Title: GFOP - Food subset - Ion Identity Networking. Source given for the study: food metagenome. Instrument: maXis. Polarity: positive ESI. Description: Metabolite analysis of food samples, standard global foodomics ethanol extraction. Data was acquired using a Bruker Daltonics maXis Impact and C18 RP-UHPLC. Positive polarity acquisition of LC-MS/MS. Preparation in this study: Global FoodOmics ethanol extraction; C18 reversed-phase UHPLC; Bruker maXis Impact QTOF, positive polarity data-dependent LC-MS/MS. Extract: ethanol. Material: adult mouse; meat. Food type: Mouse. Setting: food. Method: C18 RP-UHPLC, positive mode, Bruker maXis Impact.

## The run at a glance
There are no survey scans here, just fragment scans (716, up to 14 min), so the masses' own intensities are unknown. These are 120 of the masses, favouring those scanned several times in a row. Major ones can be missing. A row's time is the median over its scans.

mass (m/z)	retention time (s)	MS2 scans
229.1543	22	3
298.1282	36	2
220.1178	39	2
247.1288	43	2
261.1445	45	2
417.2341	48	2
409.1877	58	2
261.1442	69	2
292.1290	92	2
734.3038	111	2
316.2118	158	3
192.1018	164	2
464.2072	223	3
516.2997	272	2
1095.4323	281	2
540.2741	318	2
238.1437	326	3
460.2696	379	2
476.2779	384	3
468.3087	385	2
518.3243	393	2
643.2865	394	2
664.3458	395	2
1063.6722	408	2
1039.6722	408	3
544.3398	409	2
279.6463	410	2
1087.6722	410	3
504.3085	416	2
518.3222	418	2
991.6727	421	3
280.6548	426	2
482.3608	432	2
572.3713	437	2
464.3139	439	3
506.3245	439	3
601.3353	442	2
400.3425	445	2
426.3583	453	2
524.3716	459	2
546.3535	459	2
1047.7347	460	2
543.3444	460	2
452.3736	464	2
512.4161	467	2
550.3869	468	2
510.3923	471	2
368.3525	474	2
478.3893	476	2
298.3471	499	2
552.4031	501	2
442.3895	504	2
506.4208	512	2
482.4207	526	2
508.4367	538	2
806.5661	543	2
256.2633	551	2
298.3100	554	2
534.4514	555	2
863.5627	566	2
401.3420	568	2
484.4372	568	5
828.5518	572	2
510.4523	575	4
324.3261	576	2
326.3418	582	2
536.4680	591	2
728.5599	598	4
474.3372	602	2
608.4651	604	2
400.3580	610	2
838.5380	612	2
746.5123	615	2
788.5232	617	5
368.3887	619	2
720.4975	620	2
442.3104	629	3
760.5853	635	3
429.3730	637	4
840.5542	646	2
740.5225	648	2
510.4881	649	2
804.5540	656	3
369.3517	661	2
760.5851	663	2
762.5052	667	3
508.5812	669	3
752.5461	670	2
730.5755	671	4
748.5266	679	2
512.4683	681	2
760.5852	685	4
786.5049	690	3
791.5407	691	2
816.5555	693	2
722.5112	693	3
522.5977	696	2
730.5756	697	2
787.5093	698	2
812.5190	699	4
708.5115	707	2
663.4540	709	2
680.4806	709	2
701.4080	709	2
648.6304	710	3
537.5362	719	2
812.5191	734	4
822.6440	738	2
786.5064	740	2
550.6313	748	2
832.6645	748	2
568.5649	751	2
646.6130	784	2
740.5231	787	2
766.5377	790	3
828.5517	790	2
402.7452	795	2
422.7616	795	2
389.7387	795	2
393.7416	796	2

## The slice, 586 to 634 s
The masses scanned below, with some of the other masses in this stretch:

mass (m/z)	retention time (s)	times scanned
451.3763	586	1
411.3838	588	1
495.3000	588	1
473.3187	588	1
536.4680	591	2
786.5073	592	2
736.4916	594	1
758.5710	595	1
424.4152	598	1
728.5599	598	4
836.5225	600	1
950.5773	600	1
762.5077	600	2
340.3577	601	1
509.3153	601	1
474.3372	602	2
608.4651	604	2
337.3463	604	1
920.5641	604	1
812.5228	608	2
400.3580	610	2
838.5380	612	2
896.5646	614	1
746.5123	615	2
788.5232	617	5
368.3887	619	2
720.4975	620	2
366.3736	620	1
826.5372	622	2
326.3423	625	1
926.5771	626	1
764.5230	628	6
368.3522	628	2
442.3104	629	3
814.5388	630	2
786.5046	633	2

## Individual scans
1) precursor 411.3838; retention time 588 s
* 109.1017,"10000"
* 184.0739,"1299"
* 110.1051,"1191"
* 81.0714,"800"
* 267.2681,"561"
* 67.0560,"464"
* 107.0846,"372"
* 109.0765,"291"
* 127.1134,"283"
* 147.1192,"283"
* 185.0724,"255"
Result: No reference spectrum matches. Candidate ion formulas, none certain: C26H51O3+ 0.67. If C26H51O3+: assigned ions: 267.2681 C18H35O+, 109.1017 C8H13+.

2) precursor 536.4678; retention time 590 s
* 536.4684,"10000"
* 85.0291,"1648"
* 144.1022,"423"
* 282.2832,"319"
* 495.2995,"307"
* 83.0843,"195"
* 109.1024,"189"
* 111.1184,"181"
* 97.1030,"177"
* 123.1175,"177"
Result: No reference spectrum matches. Candidate ion formulas, none certain: C33H62NO4+ 0.61. If C33H62NO4+: assigned product ions: 144.1022 C7H14NO2+, 123.1175 C9H15+, 85.0291 C4H5O2+.

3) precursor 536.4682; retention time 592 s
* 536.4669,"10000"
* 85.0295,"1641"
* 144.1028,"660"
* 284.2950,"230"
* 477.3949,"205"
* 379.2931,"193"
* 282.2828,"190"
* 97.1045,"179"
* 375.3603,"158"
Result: [M+H]+ of CAR 26:2, C33H61NO4 (rule-based lipid annotation). The chain is known only by its carbons and double bonds.
Peaks: 144.1028 C7H14NO2+; 284.2950 C18H38NO+; 477.3949 C30H53O4+ (C3H9N lost); 536.4669 precursor

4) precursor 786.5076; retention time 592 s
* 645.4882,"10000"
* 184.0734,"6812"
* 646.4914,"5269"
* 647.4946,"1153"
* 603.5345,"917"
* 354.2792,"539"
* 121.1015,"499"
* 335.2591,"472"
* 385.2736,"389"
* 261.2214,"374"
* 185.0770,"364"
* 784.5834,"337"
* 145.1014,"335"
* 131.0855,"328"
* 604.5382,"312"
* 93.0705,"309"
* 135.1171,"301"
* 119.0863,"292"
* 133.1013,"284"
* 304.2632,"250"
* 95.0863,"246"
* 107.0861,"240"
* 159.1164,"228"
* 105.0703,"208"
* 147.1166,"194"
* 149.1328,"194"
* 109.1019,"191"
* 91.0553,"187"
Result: Composition C45H73NO8P+; not identified further. Likely class: Glycerophospholipids.
Peaks: 121.1015 C9H13+; 184.0734 C5H15NO4P+; 335.2591 C21H35O3+; 354.2792 C24H36NO+; 645.4882 C43H65O4+

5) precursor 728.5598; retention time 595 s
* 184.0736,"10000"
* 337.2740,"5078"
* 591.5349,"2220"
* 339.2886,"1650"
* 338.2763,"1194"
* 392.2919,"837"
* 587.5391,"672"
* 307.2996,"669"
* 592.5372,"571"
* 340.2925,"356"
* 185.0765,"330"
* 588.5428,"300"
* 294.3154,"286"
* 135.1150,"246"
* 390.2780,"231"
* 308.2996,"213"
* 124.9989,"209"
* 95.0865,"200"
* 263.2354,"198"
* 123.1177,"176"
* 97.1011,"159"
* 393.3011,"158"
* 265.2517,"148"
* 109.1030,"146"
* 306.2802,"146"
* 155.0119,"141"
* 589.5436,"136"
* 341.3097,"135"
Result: Composition C41H79NO7P+; not identified further. Likely class: Glycerophospholipids.
Peaks: 184.0736 C5H15NO4P+; 307.2996 C21H39O+; 337.2740 C21H37O3+; 339.2886 C21H39O3+; 392.2919 C20H43NO4P+; 587.5391 C39H71O3+; 591.5349 C38H71O4+

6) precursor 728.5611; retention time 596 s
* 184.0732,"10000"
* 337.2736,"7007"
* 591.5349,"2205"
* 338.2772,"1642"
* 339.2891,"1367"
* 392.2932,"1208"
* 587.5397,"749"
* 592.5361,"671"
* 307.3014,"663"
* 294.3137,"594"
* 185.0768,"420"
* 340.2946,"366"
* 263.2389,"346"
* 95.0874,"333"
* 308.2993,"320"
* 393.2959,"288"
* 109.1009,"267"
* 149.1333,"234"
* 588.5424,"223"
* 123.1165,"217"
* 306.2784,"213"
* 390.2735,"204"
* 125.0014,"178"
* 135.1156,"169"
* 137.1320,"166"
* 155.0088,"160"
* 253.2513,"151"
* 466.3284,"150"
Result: Composition C41H79NO7P+; not identified further. Likely class: Glycerophospholipids.
Peaks: 184.0732 C5H15NO4P+; 337.2736 C21H37O3+; 339.2891 C21H39O3+; 392.2932 C20H43NO4P+; 587.5397 C39H71O3+; 591.5349 C38H71O4+

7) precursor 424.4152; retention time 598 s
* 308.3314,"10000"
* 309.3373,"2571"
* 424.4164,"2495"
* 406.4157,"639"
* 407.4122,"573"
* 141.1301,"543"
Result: Tentative composition C27H54NO2+.
Peaks: 308.3314 C21H42N+; 424.4164 precursor

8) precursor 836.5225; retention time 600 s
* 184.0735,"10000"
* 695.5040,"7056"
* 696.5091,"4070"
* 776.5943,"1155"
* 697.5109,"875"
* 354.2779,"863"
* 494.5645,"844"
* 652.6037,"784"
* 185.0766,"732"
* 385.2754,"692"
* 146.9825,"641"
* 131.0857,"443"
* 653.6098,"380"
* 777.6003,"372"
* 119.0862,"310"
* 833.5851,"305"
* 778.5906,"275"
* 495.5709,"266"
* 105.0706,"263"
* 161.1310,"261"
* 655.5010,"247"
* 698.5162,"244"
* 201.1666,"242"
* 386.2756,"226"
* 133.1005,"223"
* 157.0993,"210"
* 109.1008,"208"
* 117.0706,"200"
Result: Tentative composition C49H75NO8P+. Likely class: Glycerophospholipids.
Peaks: 131.0857 C10H11+; 184.0735 C5H15NO4P+; 354.2779 C17H41NO4P+; 385.2754 C25H37O3+; 695.5040 C47H67O4+

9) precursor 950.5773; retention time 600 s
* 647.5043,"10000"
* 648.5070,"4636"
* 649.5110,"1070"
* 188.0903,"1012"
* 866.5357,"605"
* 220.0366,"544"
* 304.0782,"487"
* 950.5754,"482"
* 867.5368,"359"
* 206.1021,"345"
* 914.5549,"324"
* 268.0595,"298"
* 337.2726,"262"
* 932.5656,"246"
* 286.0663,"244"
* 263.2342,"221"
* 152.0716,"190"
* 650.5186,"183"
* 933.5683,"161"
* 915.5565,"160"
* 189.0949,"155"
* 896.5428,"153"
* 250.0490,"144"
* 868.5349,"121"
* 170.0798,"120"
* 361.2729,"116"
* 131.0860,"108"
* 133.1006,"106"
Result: Tentative composition C51H85NO13P+. This ion alone may not settle the call.
Peaks: 220.0366 C7H11NO5P+; 866.5357 C50H77NO9P+; 950.5754 precursor

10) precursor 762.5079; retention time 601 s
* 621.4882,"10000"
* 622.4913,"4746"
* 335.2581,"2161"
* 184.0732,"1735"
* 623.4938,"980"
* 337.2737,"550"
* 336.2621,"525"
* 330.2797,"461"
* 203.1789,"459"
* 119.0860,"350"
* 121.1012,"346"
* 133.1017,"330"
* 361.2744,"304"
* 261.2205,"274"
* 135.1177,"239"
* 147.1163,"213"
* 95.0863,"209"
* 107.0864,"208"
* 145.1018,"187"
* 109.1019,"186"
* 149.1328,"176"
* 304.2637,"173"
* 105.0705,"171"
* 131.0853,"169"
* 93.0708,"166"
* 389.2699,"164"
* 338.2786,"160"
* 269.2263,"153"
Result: Composition C43H73NO8P+; not identified further. Likely class: Glycerophospholipids.
Peaks: 184.0732 C5H15NO4P+; 203.1789 C15H23+; 330.2797 C22H36NO+; 335.2581 C21H35O3+; 337.2737 C21H37O3+; 621.4882 C41H65O4+

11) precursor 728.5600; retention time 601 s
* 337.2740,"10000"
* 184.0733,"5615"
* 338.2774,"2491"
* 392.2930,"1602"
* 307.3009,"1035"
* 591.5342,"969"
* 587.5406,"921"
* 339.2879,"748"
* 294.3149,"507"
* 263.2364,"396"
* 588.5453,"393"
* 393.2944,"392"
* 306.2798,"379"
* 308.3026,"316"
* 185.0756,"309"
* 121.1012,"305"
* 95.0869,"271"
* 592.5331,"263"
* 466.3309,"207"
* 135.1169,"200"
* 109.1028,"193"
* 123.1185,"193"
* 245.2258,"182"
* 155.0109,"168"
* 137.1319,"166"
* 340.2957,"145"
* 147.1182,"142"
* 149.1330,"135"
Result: Composition C41H79NO7P+; not identified further. Likely class: Glycerophospholipids.
Peaks: 184.0733 C5H15NO4P+; 294.3149 C20H40N+; 307.3009 C21H39O+; 337.2740 C21H37O3+; 392.2930 C20H43NO4P+; 587.5406 C39H71O3+; 591.5342 C38H71O4+

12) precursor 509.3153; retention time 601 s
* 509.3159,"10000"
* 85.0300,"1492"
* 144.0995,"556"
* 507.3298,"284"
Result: Composition C30H47NaO3P+; not identified further. This ion alone may not settle the call.

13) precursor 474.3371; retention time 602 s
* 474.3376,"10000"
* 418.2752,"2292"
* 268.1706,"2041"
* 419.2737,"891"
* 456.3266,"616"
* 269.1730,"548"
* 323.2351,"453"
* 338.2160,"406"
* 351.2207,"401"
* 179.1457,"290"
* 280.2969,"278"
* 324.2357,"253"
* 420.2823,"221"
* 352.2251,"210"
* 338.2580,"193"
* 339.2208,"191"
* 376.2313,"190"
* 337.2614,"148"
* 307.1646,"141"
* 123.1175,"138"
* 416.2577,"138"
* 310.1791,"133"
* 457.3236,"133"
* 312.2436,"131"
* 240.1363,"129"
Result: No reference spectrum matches. Candidate ion formulas, none certain: C32H44NO2+ 0.90. The first would be C32H43NO2 as [M+H]+. If C32H44NO2+: peaks explained: 456.3266 C32H42NO+, 418.2752 C28H36NO2+, 416.2577 C28H34NO2+, 268.1706 C18H22NO+, 123.1175 C9H15+. Losses from the precursor: H2O to 456.3266, C4H8 to 418.2752.

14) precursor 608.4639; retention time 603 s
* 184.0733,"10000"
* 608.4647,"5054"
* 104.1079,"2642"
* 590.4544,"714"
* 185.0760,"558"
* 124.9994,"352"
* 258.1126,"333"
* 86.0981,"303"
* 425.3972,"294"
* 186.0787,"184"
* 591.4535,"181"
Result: lysophosphatidylcholine; LPC 24:0; C32H66NO7P; [M+H]+. Branching and the place of the chain on the backbone are not determined.
Peaks: 104.1079 C5H14NO+; 184.0733 C5H15NO4P+; 590.4544 C32H65NO6P+ (H2O lost); 608.4647 precursor

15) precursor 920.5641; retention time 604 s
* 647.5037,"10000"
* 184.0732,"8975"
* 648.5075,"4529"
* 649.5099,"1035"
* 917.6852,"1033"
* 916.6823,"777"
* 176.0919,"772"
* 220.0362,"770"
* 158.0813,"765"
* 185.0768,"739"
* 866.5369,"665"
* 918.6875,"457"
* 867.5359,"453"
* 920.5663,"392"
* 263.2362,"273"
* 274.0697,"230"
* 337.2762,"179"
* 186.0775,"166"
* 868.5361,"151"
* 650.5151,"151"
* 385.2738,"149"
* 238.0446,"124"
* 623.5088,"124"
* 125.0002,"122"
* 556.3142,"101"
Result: Ion C50H83NO12P+, likely [M+H]+ of C50H82NO12P; structure open. Likely class: Glycerophospholipids.
Ranked candidates for C50H82NO12P [M+H]+: CCC=CCC=CCC=CCC=CCC=CCC=CCCC(=O)OCC(COP(=O)([O-])OCC[N+](C)(C)C)OC(=O)CCCCC(=O)CC1C(O)CC(O)C1C=CC(O)CCCCC (0.10); CCC=CCC=CCC=CCC=CCC=CCC=CCCC(=O)OC(COC(=O)CCCC=CCC1C(O)CC(O)OC1C=CC(O)CCCCC)COP(=O)([O-])OCC[N+](C)(C)C (0.10); CCC=CCC=CCC=CCC=CCC=CCC=CCCC(=O)OCC(COP(=O)([O-])OCC[N+](C)(C)C)OC(=O)CCCC=CCC1C(O)CC(O)OC1C=CC(O)CCCCC (0.07); CCC=CCC=CCC=CCC=CCC=CCC=CCCC(=O)OC(COC(=O)CCCCC(=O)CC1C(O)CC(O)C1C=CC(O)CCCCC)COP(=O)([O-])OCC[N+](C)(C)C (0.05); not listed (0.68)
Peaks: 158.0813 C7H12NO3+; 176.0919 C7H14NO4+; 184.0732 C5H15NO4P+; 866.5369 C50H77NO9P+ (3 H2O lost); 920.5663 precursor

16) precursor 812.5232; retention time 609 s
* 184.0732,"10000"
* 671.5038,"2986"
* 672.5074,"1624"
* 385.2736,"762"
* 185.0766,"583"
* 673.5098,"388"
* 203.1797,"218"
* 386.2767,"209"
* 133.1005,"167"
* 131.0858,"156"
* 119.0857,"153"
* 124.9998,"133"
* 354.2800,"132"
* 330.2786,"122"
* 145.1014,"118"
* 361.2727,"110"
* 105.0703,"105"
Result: Composition C47H75NO8P+; not identified further. Likely class: Glycerophospholipids.
Peaks: 184.0732 C5H15NO4P+; 385.2736 C25H37O3+; 671.5038 C45H67O4+

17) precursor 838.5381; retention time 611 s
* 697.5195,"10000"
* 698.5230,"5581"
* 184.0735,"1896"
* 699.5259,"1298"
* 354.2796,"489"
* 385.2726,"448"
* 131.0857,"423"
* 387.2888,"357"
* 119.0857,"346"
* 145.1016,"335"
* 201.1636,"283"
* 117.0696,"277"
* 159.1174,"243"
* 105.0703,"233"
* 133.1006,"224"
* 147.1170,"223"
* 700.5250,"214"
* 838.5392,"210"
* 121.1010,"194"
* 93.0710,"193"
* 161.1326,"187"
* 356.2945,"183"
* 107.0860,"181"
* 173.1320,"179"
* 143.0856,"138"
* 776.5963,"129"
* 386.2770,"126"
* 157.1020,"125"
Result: Composition C49H77NO8P+; not identified further. Likely class: Glycerophospholipids.
Peaks: 131.0857 C10H11+; 184.0735 C5H15NO4P+; 354.2796 C24H36NO+; 385.2726 C18H42O6P+; 697.5195 C47H69O4+; 838.5392 precursor

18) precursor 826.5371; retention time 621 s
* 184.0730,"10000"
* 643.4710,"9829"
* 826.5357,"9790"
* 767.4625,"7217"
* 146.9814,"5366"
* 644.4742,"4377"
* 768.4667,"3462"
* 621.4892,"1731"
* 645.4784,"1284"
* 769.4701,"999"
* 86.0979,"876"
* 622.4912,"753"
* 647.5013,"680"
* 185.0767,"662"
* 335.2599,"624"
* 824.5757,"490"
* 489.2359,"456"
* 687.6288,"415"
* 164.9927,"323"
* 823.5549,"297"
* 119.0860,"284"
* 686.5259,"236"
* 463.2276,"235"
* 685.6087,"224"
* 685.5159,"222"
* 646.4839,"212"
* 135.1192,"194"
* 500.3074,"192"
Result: Tentative composition C46H78NNaO8P+. This ion alone may not settle the call.
Peaks: 146.9814 C2H5NaO4P+; 621.4892 C41H65O4+; 767.4625 C43H69NaO8P+ (C3H9N lost); 826.5357 precursor

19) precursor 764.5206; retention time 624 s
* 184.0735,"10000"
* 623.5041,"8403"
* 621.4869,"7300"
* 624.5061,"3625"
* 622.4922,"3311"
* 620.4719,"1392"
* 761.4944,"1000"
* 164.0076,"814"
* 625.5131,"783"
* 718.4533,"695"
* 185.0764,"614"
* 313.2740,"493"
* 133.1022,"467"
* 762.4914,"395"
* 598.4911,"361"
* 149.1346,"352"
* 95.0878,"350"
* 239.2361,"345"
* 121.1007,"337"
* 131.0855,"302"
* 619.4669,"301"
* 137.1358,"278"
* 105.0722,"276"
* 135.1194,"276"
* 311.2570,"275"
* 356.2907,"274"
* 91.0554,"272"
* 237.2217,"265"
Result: Composition C43H75NO8P+; not identified further. Likely class: Glycerophospholipids. A better scan would help confirm this.
Peaks: 133.1022 C10H13+; 184.0735 C5H15NO4P+; 313.2740 C19H37O3+; 623.5041 C41H67O4+

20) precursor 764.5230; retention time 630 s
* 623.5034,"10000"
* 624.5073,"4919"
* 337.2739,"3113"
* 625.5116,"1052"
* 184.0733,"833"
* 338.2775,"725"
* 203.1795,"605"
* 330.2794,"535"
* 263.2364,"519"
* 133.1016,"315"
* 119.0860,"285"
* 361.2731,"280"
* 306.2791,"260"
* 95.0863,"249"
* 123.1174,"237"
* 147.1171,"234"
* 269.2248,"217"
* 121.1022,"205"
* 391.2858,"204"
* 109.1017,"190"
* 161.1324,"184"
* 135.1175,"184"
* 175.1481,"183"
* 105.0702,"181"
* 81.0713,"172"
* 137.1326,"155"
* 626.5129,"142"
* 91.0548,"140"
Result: Composition C43H75NO8P+; not identified further. Likely class: Glycerophospholipids.
Peaks: 184.0733 C5H15NO4P+; 203.1795 C15H23+; 263.2364 C18H31O+; 330.2794 C22H36NO+; 337.2739 C21H37O3+; 623.5034 C41H67O4+

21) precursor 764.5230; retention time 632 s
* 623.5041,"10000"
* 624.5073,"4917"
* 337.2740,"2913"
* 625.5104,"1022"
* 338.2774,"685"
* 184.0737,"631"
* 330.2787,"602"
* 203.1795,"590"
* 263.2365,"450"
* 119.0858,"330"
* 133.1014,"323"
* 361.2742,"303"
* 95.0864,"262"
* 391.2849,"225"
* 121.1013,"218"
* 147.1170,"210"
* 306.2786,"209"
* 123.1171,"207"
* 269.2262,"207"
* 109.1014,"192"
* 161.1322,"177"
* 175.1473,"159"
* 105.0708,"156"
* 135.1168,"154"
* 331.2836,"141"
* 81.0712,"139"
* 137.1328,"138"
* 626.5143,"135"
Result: Composition C43H75NO8P+; not identified further. Likely class: Glycerophospholipids.
Peaks: 184.0737 C5H15NO4P+; 203.1795 C15H23+; 263.2365 C18H31O+; 330.2787 C22H36NO+; 337.2740 C21H37O3+; 623.5041 C41H67O4+

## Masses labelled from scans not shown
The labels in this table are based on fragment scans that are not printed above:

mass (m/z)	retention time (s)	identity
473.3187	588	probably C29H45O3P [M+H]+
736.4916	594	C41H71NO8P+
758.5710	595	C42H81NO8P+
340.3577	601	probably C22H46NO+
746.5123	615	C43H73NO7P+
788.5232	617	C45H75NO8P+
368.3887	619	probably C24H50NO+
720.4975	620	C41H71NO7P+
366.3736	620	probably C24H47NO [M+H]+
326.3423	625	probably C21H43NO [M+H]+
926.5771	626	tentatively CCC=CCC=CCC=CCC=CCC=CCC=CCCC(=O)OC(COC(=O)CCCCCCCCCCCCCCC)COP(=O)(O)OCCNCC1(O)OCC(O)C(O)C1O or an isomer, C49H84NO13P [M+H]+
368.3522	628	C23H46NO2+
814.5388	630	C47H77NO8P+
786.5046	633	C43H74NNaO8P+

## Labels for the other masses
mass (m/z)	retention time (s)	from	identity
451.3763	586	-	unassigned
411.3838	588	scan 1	unassigned
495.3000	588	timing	probably [M+Na]+ of the molecule that gives 473.3187 (C29H45O3P)
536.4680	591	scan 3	CAR 26:2, C33H61NO4 [M+H]+
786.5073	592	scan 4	C45H73NO8P+
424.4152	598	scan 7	tentatively C27H54NO2+
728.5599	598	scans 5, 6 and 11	C41H79NO7P+
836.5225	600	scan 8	tentatively C49H75NO8P+
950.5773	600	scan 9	tentatively C51H85NO13P+
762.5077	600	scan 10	C43H73NO8P+
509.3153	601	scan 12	probably C30H47NaO3P+
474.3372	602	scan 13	unassigned
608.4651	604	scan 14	LPC 24:0, C32H66NO7P [M+H]+
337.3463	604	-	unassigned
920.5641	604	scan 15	probably C50H82NO12P [M+H]+
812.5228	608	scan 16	C47H75NO8P+
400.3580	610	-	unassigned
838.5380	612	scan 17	C49H77NO8P+
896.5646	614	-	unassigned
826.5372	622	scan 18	tentatively C46H78NNaO8P+
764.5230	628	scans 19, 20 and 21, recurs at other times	probably C43H75NO8P+ (perhaps background, or a peak's tail)
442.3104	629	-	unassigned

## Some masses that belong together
- At 588 s, 2 masses probably come from one molecule, C29H45O3P: 473.3187 [M+H]+ and 495.3000 [M+Na]+.